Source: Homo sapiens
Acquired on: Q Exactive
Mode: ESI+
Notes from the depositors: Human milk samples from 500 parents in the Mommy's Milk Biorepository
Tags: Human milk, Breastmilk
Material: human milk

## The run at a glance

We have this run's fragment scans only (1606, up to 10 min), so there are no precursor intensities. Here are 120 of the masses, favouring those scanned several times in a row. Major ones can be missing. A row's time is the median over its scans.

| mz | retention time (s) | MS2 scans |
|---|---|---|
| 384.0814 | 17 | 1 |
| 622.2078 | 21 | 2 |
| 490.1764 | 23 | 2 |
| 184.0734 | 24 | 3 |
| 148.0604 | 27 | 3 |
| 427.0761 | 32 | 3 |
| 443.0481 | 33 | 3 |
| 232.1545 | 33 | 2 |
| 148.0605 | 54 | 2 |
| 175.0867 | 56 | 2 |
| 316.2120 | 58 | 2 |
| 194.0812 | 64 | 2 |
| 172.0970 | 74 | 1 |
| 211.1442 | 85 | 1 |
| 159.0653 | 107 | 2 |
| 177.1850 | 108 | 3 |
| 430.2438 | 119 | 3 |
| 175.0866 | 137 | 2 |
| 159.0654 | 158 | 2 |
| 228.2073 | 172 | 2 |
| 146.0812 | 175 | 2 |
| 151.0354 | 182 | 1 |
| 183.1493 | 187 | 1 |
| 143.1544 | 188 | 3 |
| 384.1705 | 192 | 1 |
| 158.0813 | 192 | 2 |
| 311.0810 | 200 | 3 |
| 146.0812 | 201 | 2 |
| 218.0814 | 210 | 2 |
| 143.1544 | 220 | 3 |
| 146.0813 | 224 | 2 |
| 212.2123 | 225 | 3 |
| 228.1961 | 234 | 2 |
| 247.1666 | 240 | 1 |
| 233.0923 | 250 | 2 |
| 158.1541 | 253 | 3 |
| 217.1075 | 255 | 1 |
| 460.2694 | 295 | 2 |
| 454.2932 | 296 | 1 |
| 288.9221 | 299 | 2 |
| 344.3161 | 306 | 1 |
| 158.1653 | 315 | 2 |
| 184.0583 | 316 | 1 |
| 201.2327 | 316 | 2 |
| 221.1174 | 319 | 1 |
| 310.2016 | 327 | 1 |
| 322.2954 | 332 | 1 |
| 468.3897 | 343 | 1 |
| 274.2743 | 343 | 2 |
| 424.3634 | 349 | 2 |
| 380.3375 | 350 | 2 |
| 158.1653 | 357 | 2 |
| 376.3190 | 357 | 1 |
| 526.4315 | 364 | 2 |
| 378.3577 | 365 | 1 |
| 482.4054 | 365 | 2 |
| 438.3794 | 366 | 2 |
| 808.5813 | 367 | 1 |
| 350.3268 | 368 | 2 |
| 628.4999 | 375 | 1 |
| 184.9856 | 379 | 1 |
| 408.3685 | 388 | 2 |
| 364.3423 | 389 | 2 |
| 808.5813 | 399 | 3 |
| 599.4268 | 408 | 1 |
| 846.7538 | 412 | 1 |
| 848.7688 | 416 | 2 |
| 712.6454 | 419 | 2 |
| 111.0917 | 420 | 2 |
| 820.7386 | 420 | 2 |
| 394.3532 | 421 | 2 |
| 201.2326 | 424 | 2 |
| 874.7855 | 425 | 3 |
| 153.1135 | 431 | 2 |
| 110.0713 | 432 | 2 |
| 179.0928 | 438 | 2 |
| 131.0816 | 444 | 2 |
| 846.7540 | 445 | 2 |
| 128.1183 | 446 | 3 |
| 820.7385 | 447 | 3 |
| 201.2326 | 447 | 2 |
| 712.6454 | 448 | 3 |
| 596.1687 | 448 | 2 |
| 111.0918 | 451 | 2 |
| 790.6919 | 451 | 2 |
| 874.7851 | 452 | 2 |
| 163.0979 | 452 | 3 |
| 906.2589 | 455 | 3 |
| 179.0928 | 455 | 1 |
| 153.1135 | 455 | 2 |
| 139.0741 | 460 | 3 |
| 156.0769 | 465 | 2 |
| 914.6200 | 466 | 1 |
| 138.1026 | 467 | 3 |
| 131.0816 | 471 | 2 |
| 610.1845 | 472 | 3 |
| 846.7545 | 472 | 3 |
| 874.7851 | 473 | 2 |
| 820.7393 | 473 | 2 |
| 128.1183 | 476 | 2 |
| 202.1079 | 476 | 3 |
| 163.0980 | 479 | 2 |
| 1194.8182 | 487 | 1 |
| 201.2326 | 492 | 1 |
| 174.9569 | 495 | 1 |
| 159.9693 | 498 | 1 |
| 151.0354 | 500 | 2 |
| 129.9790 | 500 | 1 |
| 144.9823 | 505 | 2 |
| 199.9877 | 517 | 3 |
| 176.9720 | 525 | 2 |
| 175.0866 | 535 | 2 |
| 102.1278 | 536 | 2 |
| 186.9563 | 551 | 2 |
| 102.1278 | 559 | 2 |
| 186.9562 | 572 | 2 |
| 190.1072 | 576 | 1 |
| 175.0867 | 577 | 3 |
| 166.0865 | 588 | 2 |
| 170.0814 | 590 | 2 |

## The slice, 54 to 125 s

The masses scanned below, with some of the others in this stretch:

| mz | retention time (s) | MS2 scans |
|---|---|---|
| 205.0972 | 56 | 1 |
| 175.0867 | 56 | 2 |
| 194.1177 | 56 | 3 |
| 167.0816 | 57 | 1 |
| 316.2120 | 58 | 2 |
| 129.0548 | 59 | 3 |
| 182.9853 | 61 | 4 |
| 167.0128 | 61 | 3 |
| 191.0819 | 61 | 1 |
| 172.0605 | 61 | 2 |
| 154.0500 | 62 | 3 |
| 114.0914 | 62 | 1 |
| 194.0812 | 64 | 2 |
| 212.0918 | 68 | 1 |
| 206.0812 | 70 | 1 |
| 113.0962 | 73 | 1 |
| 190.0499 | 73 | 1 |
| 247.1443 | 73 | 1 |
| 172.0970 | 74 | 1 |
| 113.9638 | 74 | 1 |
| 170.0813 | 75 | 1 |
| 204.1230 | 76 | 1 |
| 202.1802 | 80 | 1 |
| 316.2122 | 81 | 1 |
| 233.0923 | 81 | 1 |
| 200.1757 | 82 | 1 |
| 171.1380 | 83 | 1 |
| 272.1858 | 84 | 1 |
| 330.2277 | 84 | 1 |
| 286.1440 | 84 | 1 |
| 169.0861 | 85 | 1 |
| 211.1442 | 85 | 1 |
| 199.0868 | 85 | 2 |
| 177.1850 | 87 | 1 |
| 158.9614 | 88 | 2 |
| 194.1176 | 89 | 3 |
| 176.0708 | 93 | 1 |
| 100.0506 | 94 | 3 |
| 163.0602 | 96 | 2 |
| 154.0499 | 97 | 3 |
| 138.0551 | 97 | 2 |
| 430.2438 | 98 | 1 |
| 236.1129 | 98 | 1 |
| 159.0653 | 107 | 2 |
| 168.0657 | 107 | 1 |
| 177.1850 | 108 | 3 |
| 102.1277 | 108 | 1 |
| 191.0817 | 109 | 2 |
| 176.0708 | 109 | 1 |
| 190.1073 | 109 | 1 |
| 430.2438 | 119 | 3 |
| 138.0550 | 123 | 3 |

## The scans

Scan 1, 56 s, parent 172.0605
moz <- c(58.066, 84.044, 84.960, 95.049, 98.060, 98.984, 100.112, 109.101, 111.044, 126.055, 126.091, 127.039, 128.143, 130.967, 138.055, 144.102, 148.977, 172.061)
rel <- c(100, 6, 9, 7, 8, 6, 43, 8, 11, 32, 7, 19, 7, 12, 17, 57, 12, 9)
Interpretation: Tentative composition C7H10NO4+.
Peaks: 172.061: precursor; 127.039: C6H7O3+ (loss of CH3NO); 126.055: C6H8NO2+ (loss of CH2O2); 111.044: C6H7O2+ (loss of CH3NO2); 98.060: C5H8NO+ (loss of C2H2O3); 95.049: C6H7O+ (loss of CH3NO3); 84.044: C4H6NO+ (loss of C3H4O3); 58.066: C3H8N+

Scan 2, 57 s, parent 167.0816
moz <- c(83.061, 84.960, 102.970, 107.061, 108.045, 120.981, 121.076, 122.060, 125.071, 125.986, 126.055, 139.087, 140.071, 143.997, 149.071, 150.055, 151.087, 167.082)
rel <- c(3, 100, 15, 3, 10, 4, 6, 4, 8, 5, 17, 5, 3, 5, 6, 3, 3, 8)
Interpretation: C8H11N2O2+; most likely C8H10N2O2 as [M+H]+. No structure assigned. Much of the strong signal is not assigned to this ion.

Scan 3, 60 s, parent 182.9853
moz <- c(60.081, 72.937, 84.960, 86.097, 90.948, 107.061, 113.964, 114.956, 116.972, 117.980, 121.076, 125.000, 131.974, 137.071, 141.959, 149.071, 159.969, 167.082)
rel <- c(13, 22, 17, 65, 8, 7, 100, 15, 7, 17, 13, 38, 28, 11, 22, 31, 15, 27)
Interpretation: Likely iron adduct ion: FeC5H7N2O2+.

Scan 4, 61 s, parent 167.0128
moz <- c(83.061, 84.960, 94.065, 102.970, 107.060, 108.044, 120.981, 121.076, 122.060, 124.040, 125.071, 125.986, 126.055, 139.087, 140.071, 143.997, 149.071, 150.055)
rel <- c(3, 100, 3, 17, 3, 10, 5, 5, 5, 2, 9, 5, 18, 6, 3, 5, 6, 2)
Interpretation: Likely calcium adduct ion: CaC5H7N2O2+.

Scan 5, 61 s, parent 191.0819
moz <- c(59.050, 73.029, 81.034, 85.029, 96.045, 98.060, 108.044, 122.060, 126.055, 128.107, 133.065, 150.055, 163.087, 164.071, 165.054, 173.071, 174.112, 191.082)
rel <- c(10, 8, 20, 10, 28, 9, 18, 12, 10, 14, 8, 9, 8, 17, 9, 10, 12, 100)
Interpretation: Tentative composition C10H11N2O2+.
Peaks: 191.082: precursor; 173.071: C10H9N2O+ (loss of H2O); 164.071: C9H10NO2+ (loss of HCN); 163.087: C9H11N2O+ (loss of CO); 150.055: C8H8NO2+ (loss of C2H3N); 133.065: C9H9O+ (loss of CH2N2O); 126.055: C6H8NO2+ (loss of C4H3N); 122.060: C7H8NO+ (loss of C3H3NO); 108.044: C6H6NO+ (loss of C4H5NO); 98.060: C5H8NO+ (loss of C5H3NO); 96.045: C5H6NO+ (loss of C5H5NO); 85.029: C4H5O2+; 81.034: C5H5O+; 73.029: C3H5O2+; 59.050: C3H7O+

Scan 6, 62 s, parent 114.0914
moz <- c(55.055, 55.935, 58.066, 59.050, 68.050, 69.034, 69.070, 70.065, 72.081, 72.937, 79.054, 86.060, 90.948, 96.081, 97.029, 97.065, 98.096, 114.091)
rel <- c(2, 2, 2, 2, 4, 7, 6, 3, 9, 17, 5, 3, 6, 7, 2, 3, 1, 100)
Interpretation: C6H12NO+; most likely C6H11NO as [M+H]+. No structure assigned.
Ranked candidates for C6H11NO [M+H]+: Caprolactam, OC1=NCCCCC1 0.13; 3-iminohexan-2-one, CCCC(=N)C(C)=O 0.05; something else 0.82
Peaks: 114.091: precursor; 97.065: C6H9O+ (loss of NH3); 96.081: C6H10N+ (loss of H2O); 86.060: C4H8NO+ (loss of C2H4); 79.054: C6H7+ (loss of H2O + NH3); 72.081: C4H10N+ (loss of C2H2O); 70.065: C4H8N+ (loss of C2H4O); 69.070: C5H9+ (loss of CH3NO); 69.034: C4H5O+ (loss of C2H7N); 68.050: C4H6N+ (loss of C2H6O); 59.050: C3H7O+ (loss of C3H5N); 58.066: C3H8N+ (loss of C3H4O); 55.055: C4H7+ (loss of C2H5NO)

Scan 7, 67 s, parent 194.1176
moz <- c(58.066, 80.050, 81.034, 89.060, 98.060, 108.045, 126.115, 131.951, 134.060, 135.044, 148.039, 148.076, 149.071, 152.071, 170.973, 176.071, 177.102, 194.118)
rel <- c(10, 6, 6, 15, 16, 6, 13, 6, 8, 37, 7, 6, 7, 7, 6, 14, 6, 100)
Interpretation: C11H16NO2+; most likely C11H15NO2 as [M+H]+. No structure assigned.
Peaks: 194.118: precursor; 152.071: C8H10NO2+ (loss of C3H6); 148.076: C9H10NO+ (loss of C2H6O); 135.044: C8H7O2+ (loss of C3H9N); 134.060: C8H8NO+ (loss of C3H8O); 108.045: C6H6NO+ (loss of C5H10O); 98.060: C5H8NO+ (loss of C6H8O); 81.034: C5H5O+; 80.050: C5H6N+; 58.066: C3H8N+

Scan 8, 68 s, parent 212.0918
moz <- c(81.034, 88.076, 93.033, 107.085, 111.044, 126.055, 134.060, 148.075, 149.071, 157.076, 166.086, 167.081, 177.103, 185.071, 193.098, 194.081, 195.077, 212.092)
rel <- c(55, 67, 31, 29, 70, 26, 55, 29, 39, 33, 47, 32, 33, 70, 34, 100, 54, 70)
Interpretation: Losses from the precursor: H2O to 194.081, CH2O2 to 166.086, CH2O2 + H2O to 148.075. Fragments with one fitting formula: 167.081 C8H11N2O2+, 166.086 C9H12NO2+, 157.076 C10H9N2+, 148.075 C9H10NO+, 126.055 C6H8NO2+, 111.044 C6H7O2+, 107.085 C8H11+, 93.033 C6H5O+, 88.076 C4H10NO+, 81.034 C5H5O+. Formula: undetermined. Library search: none.

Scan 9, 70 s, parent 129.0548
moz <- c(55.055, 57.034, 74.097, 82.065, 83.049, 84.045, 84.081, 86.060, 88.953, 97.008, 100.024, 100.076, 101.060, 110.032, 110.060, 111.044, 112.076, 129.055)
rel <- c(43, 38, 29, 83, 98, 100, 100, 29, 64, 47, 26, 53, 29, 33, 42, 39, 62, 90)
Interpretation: Losses from the precursor: H2O to 111.044, CO to 101.060, CH2O2 to 83.049, C2H2O3 to 55.055. Fragments with one fitting formula: 111.044 C6H7O2+, 101.060 C5H9O2+, 84.045 C4H6NO+, 83.049 C5H7O+. Possible markers: 84.045 (glutamate or glutamine fragment). Formula: undetermined. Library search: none.

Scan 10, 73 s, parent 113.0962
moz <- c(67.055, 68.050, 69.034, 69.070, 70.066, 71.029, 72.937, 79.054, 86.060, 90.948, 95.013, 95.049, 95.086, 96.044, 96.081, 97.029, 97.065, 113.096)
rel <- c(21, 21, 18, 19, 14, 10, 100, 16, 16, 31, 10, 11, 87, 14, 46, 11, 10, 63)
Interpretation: Losses from the precursor: H2O to 95.086, C2H6O to 67.055. Fragments with one fitting formula: 97.065 C6H9O+, 95.086 C7H11+, 70.066 C4H8N+, 69.070 C5H9+, 69.034 C4H5O+, 68.050 C4H6N+, 67.055 C5H7+. Formula: undetermined. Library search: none.

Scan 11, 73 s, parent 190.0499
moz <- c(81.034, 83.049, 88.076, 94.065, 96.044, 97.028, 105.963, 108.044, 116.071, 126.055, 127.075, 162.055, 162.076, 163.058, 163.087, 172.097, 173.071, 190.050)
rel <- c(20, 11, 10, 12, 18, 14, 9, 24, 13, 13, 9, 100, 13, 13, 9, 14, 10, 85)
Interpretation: C10H8NO3+; most likely C10H7NO3 as [M+H]+. No structure assigned.
Ranked candidates for C10H7NO3 [M+H]+: Kynurenic acid, O=C(O)c1cc(=O)c2ccccc2[nH]1 0.35; something else 0.65
Peaks: 190.050: precursor; 162.055: C9H8NO2+ (loss of CO); 108.044: C6H6NO+ (loss of C4H2O2); 97.028: C5H5O2+ (loss of C5H3NO); 81.034: C5H5O+

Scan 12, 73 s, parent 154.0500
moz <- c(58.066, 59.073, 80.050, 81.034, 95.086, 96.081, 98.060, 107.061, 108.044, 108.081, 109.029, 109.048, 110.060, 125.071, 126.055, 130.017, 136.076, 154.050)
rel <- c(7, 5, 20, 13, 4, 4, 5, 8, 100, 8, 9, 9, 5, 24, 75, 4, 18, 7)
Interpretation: C7H8NO3+; most likely C7H7NO3 as [M+H]+. No structure assigned.
Peaks: 154.050: precursor; 126.055: C6H8NO2+ (loss of CO); 110.060: C6H8NO+ (loss of CO2); 109.029: C6H5O2+ (loss of CH3NO); 108.044: C6H6NO+ (loss of CH2O2); 98.060: C5H8NO+ (loss of C2O2); 81.034: C5H5O+ (loss of C2H3NO2); 80.050: C5H6N+ (loss of C2H2O3)

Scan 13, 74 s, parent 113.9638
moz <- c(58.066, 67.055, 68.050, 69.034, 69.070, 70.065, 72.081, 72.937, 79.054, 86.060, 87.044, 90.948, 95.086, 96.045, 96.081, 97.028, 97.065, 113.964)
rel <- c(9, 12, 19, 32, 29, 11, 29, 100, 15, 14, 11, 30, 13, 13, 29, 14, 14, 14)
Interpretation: Likely iron adduct ion: FeC2H4NO+. A better scan would help confirm this.

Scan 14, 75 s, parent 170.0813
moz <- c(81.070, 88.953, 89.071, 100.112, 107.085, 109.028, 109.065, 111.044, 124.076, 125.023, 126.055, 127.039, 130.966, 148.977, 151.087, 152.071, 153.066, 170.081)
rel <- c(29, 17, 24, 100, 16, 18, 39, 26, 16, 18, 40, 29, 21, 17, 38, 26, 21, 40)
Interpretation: Tentative composition C8H12NO3+.
Peaks: 170.081: precursor; 152.071: C8H10NO2+ (loss of H2O); 127.039: C6H7O3+ (loss of C2H5N); 126.055: C6H8NO2+ (loss of C2H4O); 125.023: C6H5O3+ (loss of C2H7N); 124.076: C7H10NO+ (loss of CH2O2); 111.044: C6H7O2+ (loss of C2H5NO); 109.065: C7H9O+ (loss of CH3NO2); 109.028: C6H5O2+ (loss of C2H7NO); 81.070: C6H9+ (loss of C2H3NO3)

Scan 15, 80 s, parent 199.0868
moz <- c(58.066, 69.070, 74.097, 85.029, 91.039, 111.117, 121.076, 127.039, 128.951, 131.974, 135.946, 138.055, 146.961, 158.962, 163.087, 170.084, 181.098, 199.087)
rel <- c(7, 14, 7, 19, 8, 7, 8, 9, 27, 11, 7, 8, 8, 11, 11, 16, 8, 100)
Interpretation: Fragments with one fitting formula: 121.076 C7H9N2+, 111.117 C8H15+, 69.070 C5H9+, 58.066 C3H8N+. Formula: undetermined. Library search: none.

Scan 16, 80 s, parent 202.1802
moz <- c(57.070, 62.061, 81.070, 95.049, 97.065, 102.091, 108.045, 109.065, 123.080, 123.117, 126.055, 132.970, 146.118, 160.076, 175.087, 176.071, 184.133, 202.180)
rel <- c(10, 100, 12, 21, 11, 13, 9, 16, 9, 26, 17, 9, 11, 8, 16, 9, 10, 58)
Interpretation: C11H24NO2+; most likely C11H23NO2 as [M+H]+. No structure assigned.
Ranked candidates for C11H23NO2 [M+H]+: 4-Hydroxy-1-(2-hydroxyethyl)-2,2,6,6-tetramethylpiperidine, CC1(C)CC(O)CC(C)(C)N1CCO 0.21; N-(2-hydroxyethyl)nonanamide, CCCCCCCCC(=O)NCCO 0.07; something else 0.72
Peaks: 202.180: precursor; 146.118: C7H16NO2+ (loss of C4H8); 123.117: C9H15+; 109.065: C7H9O+; 102.091: C5H12NO+; 97.065: C6H9O+; 95.049: C6H7O+; 81.070: C6H9+; 62.061: C2H8NO+; 57.070: C4H9+

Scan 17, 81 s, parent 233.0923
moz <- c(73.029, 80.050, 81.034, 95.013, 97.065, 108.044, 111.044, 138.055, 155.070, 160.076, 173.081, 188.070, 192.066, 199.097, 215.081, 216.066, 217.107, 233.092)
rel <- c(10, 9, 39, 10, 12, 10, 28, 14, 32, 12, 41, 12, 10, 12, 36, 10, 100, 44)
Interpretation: Composition C12H13N2O3+; not identified further.
Peaks: 233.092: precursor; 216.066: C12H10NO3+ (loss of NH3); 215.081: C12H11N2O2+ (loss of H2O); 192.066: C10H10NO3+ (loss of C2H3N); 188.070: C11H10NO2+ (loss of CH3NO); 160.076: C10H10NO+ (loss of C2H3NO2); 155.070: C8H11O3+ (loss of C4H2N2); 138.055: C7H8NO2+ (loss of C5H5NO); 111.044: C6H7O2+; 108.044: C6H6NO+; 97.065: C6H9O+; 95.013: C5H3O2+; 81.034: C5H5O+; 80.050: C5H6N+; 73.029: C3H5O2+

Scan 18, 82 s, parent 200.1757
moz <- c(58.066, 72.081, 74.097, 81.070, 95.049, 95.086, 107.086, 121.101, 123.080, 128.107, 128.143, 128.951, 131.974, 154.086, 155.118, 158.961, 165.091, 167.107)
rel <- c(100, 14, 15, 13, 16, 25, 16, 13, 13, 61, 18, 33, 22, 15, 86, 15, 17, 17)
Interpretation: Tentative composition C10H22N3O+.
Peaks: 155.118: C8H15N2O+ (loss of C2H7N); 128.143: C8H18N+ (loss of C2H4N2O); 128.107: C7H14NO+ (loss of C3H8N2); 121.101: C9H13+; 107.086: C8H11+; 95.086: C7H11+; 95.049: C6H7O+; 81.070: C6H9+; 74.097: C4H12N+; 72.081: C4H10N+; 58.066: C3H8N+

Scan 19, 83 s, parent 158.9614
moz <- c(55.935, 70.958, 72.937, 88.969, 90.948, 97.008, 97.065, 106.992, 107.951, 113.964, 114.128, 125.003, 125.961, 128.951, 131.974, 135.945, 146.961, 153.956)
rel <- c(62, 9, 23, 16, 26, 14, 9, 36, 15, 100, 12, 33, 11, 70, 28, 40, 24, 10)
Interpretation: Reads as salt cluster ion.

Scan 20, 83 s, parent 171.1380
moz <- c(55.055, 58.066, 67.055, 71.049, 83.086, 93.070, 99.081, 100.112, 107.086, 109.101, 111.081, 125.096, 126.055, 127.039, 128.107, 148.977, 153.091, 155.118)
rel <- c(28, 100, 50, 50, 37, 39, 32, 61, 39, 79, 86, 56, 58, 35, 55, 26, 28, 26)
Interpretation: C10H19O2+; most likely C10H18O2 as [M+H]+. No structure assigned.
Peaks: 125.096: C8H13O+ (loss of C2H6O); 111.081: C7H11O+ (loss of C3H8O); 109.101: C8H13+ (loss of C2H6O2); 107.086: C8H11+; 99.081: C6H11O+ (loss of C4H8O); 93.070: C7H9+; 83.086: C6H11+ (loss of C4H8O2); 71.049: C4H7O+; 67.055: C5H7+; 55.055: C4H7+

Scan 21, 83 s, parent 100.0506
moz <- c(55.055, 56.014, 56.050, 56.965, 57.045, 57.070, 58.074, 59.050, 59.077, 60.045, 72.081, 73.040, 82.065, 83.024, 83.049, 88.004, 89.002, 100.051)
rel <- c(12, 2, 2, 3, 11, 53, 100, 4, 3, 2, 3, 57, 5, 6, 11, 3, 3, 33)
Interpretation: C3H6N3O+; most likely C3H5N3O as [M+H]+. No structure assigned. Much of the strong signal is not assigned to this ion.

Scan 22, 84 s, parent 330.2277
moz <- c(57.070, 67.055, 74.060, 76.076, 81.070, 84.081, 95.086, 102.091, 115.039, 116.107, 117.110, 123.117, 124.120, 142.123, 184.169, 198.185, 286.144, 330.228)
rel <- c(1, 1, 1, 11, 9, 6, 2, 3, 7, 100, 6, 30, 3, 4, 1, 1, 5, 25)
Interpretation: C17H32NO5+; most likely C17H31NO5 as [M+H]+. No structure assigned. Class: Fatty Acyls.
Ranked candidates for C17H31NO5 [M+H]+: COCCN1C(C)(C)CC(OC(=O)CCCC(=O)O)CC1(C)C (in silico) 0.09; COCCN1C(C)(C)CC(OC(=O)CCC(=O)OC)CC1(C)C (in silico) 0.06; something else 0.85
Peaks: 330.228: precursor; 142.123: C8H16NO+; 123.117: C9H15+; 116.107: C6H14NO+; 115.039: C5H7O3+; 84.081: C5H10N+; 81.070: C6H9+; 76.076: C3H10NO+

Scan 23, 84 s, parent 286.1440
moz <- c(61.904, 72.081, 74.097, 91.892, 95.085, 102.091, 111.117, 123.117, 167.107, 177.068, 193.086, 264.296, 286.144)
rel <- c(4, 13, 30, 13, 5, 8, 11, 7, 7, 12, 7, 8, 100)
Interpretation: C17H20NO3+; most likely C17H19NO3 as [M+H]+. No structure assigned.
Ranked candidates for C17H19NO3 [M+H]+: CN(C)CCOc1ccc(C(=O)c2ccccc2)c(O)c1 0.11; something else 0.89
Peaks: 286.144: precursor; 193.086: C11H13O3+ (loss of C6H7N); 167.107: C10H15O2+; 123.117: C9H15+; 111.117: C8H15+; 102.091: C5H12NO+; 95.085: C7H11+; 74.097: C4H12N+; 72.081: C4H10N+

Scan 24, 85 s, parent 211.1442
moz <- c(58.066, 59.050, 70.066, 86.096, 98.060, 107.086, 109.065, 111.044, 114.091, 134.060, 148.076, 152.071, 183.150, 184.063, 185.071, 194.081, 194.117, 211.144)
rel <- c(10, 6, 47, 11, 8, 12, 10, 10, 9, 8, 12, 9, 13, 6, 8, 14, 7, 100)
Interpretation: Composition C11H19N2O2+; not identified further. Class: Carboxylic acids and derivatives.
Peaks: 211.144: precursor; 194.117: C11H16NO2+ (loss of NH3); 183.150: C10H19N2O+ (loss of CO); 152.071: C8H10NO2+ (loss of C3H9N); 148.076: C9H10NO+; 134.060: C8H8NO+; 114.091: C6H12NO+ (loss of C5H7NO); 111.044: C6H7O2+; 109.065: C7H9O+; 107.086: C8H11+; 98.060: C5H8NO+; 86.096: C5H12N+; 70.066: C4H8N+; 59.050: C3H7O+; 58.066: C3H8N+

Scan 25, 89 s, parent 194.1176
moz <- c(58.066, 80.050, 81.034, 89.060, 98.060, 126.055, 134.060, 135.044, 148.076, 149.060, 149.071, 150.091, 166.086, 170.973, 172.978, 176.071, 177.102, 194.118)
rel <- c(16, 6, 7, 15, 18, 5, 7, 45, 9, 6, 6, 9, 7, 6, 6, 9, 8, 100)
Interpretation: Composition C11H16NO2+; not identified further.
Ranked candidates: (3-carboxyphenyl)methyl-trimethylazanium, C[N+](C)(C)Cc1cccc(C(=O)O)c1 as [M]+ 0.22; (4-carboxyphenyl)methyl-trimethylazanium, C[N+](C)(C)Cc1ccc(C(=O)O)cc1 as [M]+ 0.15; 1,3-Benzodioxolylbutanamine, CCC(N)Cc1ccc2c(c1)OCO2 as [M+H]+ 0.08; C[N+](C)(C)Cc1ccc2c(c1)OCO2 as [M]+ (in silico) 0.03; something else 0.52
Peaks: 194.118: precursor; 166.086: C9H12NO2+ (loss of C2H4); 150.091: C9H12NO+ (loss of C2H4O); 149.060: C9H9O2+ (loss of C2H7N); 148.076: C9H10NO+ (loss of C2H6O); 135.044: C8H7O2+ (loss of C3H9N); 134.060: C8H8NO+ (loss of C3H8O); 126.055: C6H8NO2+ (loss of C5H8); 98.060: C5H8NO+ (loss of C6H8O); 81.034: C5H5O+; 80.050: C5H6N+; 58.066: C3H8N+

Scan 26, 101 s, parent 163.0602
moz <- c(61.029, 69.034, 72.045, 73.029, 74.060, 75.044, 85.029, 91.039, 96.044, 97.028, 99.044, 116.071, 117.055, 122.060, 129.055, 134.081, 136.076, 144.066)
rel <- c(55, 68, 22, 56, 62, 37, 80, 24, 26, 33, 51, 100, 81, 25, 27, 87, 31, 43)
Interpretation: Composition C6H11O5+; not identified further.

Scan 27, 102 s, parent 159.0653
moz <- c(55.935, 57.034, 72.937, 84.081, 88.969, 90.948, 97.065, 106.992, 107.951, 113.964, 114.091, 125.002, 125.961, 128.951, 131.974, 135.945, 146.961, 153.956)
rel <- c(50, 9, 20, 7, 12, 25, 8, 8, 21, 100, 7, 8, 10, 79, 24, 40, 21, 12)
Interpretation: Tentative composition C7H11O4+. Possibly formed in the source. Much of the strong signal is not assigned to this ion.

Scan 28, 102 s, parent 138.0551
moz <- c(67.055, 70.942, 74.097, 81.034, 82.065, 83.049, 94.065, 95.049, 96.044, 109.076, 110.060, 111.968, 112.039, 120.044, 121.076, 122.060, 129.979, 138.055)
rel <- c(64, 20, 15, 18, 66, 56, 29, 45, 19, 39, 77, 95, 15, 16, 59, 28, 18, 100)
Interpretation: Composition C7H8NO2+; not identified further.
Peaks: 138.055: precursor; 120.044: C7H6NO+ (loss of H2O); 112.039: C5H6NO2+ (loss of C2H2); 110.060: C6H8NO+ (loss of CO); 96.044: C5H6NO+ (loss of C2H2O); 95.049: C6H7O+ (loss of HNCO); 94.065: C6H8N+ (loss of CO2); 83.049: C5H7O+ (loss of C2HNO); 82.065: C5H8N+ (loss of C2O2); 81.034: C5H5O+ (loss of C2H3NO); 67.055: C5H7+ (loss of C2HNO2)

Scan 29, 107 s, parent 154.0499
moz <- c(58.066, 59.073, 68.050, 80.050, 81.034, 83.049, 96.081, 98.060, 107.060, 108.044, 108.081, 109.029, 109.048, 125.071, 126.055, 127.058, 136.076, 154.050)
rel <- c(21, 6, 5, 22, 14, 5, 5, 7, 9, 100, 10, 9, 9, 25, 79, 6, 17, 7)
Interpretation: C7H8NO3+; most likely C7H7NO3 as [M+H]+. No structure assigned.
Peaks: 154.050: precursor; 126.055: C6H8NO2+ (loss of CO); 109.029: C6H5O2+ (loss of CH3NO); 108.044: C6H6NO+ (loss of CH2O2); 98.060: C5H8NO+ (loss of C2O2); 83.049: C5H7O+ (loss of C2HNO2); 81.034: C5H5O+ (loss of C2H3NO2); 80.050: C5H6N+ (loss of C2H2O3); 68.050: C4H6N+ (loss of C3H2O3)

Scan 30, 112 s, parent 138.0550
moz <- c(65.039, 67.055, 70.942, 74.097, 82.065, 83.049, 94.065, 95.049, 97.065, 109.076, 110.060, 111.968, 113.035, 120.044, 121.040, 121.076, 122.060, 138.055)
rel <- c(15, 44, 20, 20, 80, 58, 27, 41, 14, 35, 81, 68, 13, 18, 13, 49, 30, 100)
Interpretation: Composition C7H8NO2+; not identified further.
Peaks: 138.055: precursor; 120.044: C7H6NO+ (loss of H2O); 110.060: C6H8NO+ (loss of CO); 95.049: C6H7O+ (loss of HNCO); 94.065: C6H8N+ (loss of CO2); 83.049: C5H7O+ (loss of C2HNO); 82.065: C5H8N+ (loss of C2O2); 67.055: C5H7+ (loss of C2HNO2); 65.039: C5H5+ (loss of C2H3NO2)

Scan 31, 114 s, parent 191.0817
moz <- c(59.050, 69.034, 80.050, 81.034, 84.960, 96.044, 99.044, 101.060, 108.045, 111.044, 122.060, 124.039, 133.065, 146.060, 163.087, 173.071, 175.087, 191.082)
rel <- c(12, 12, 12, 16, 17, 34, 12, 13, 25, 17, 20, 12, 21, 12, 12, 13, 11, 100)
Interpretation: Composition C10H11N2O2+; not identified further.
Peaks: 191.082: precursor; 173.071: C10H9N2O+ (loss of H2O); 163.087: C9H11N2O+ (loss of CO); 146.060: C9H8NO+ (loss of CH3NO); 133.065: C9H9O+ (loss of CH2N2O); 124.039: C6H6NO2+ (loss of C4H5N); 122.060: C7H8NO+ (loss of C3H3NO); 111.044: C6H7O2+ (loss of C4H4N2); 108.045: C6H6NO+ (loss of C4H5NO); 99.044: C5H7O2+ (loss of C5H4N2); 96.044: C5H6NO+ (loss of C5H5NO); 81.034: C5H5O+; 80.050: C5H6N+; 69.034: C4H5O+; 59.050: C3H7O+

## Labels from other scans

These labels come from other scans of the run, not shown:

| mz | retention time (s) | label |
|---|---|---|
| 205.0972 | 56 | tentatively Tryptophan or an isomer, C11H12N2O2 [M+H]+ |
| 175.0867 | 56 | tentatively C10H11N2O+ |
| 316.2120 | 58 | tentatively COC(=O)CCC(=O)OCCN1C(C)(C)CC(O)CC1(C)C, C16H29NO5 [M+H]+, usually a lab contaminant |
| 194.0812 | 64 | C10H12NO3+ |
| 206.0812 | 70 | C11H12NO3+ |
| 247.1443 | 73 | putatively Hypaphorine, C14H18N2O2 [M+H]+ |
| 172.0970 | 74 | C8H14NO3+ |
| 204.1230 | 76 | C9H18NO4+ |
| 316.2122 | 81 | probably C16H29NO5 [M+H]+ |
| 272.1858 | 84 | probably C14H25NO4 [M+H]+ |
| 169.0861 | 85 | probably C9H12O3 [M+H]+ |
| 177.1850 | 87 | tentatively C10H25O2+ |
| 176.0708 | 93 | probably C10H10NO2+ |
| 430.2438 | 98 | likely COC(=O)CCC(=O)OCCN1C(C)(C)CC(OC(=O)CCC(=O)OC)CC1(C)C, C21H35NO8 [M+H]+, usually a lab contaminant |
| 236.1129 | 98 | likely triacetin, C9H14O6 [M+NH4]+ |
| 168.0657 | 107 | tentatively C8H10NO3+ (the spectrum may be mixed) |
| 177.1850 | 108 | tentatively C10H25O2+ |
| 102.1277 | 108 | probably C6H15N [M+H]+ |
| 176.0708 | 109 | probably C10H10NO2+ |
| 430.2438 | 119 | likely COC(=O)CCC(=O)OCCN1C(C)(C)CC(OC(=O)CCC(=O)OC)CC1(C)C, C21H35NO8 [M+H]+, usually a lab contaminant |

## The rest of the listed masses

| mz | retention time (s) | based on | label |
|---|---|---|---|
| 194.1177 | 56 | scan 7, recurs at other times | probably C11H15NO2 [M+H]+ (perhaps background, or a peak's tail) |
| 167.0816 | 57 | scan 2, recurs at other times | probably C8H10N2O2 [M+H]+ (the spectrum may be mixed) (perhaps background, or a peak's tail) |
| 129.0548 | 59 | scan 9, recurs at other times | unknown (perhaps background, or a peak's tail) |
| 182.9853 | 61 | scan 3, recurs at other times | probably an iron adduct ion (perhaps background, or a peak's tail) |
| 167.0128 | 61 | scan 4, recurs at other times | probably a calcium adduct ion (perhaps background, or a peak's tail) |
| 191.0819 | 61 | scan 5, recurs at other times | tentatively C10H11N2O2+ (perhaps background, or a peak's tail) |
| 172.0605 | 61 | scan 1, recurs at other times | tentatively C7H10NO4+ (perhaps background, or a peak's tail) |
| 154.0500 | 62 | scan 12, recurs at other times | probably C7H7NO3 [M+H]+ (perhaps background, or a peak's tail) |
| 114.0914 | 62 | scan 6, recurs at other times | probably C6H11NO [M+H]+ (perhaps background, or a peak's tail) |
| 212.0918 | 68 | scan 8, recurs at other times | unknown (perhaps background, or a peak's tail) |
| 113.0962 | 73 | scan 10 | unknown |
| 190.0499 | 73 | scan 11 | probably C10H7NO3 [M+H]+ |
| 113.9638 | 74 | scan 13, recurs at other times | probably an iron adduct ion (perhaps background, or a peak's tail) |
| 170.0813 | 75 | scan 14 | tentatively C8H12NO3+ |
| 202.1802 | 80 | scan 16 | probably C11H23NO2 [M+H]+ |
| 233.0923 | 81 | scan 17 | C12H13N2O3+ |
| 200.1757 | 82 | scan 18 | tentatively C10H22N3O+ |
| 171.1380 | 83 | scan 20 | probably C10H18O2 [M+H]+ |
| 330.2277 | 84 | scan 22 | probably C17H31NO5 [M+H]+ |
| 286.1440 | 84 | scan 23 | probably C17H19NO3 [M+H]+ |
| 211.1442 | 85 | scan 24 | C11H19N2O2+ |
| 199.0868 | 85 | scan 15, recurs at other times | unknown (perhaps background, or a peak's tail) |
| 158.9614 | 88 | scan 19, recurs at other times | probably a salt cluster ion (perhaps background, or a peak's tail) |
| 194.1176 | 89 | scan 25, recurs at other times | C11H16NO2+ (perhaps background, or a peak's tail) |
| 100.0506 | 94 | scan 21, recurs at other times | probably C3H5N3O [M+H]+ (the spectrum may be mixed) (perhaps background, or a peak's tail) |
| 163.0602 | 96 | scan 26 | probably C6H11O5+ |
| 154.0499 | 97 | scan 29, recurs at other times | probably C7H7NO3 [M+H]+ (perhaps background, or a peak's tail) |
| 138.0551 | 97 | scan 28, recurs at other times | C7H8NO2+ (perhaps background, or a peak's tail) |
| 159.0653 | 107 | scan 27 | tentatively C7H11O4+ (the spectrum may be mixed) |
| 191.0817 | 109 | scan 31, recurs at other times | C10H11N2O2+ (perhaps background, or a peak's tail) |
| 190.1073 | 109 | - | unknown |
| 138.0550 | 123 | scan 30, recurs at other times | C7H8NO2+ (perhaps background, or a peak's tail) |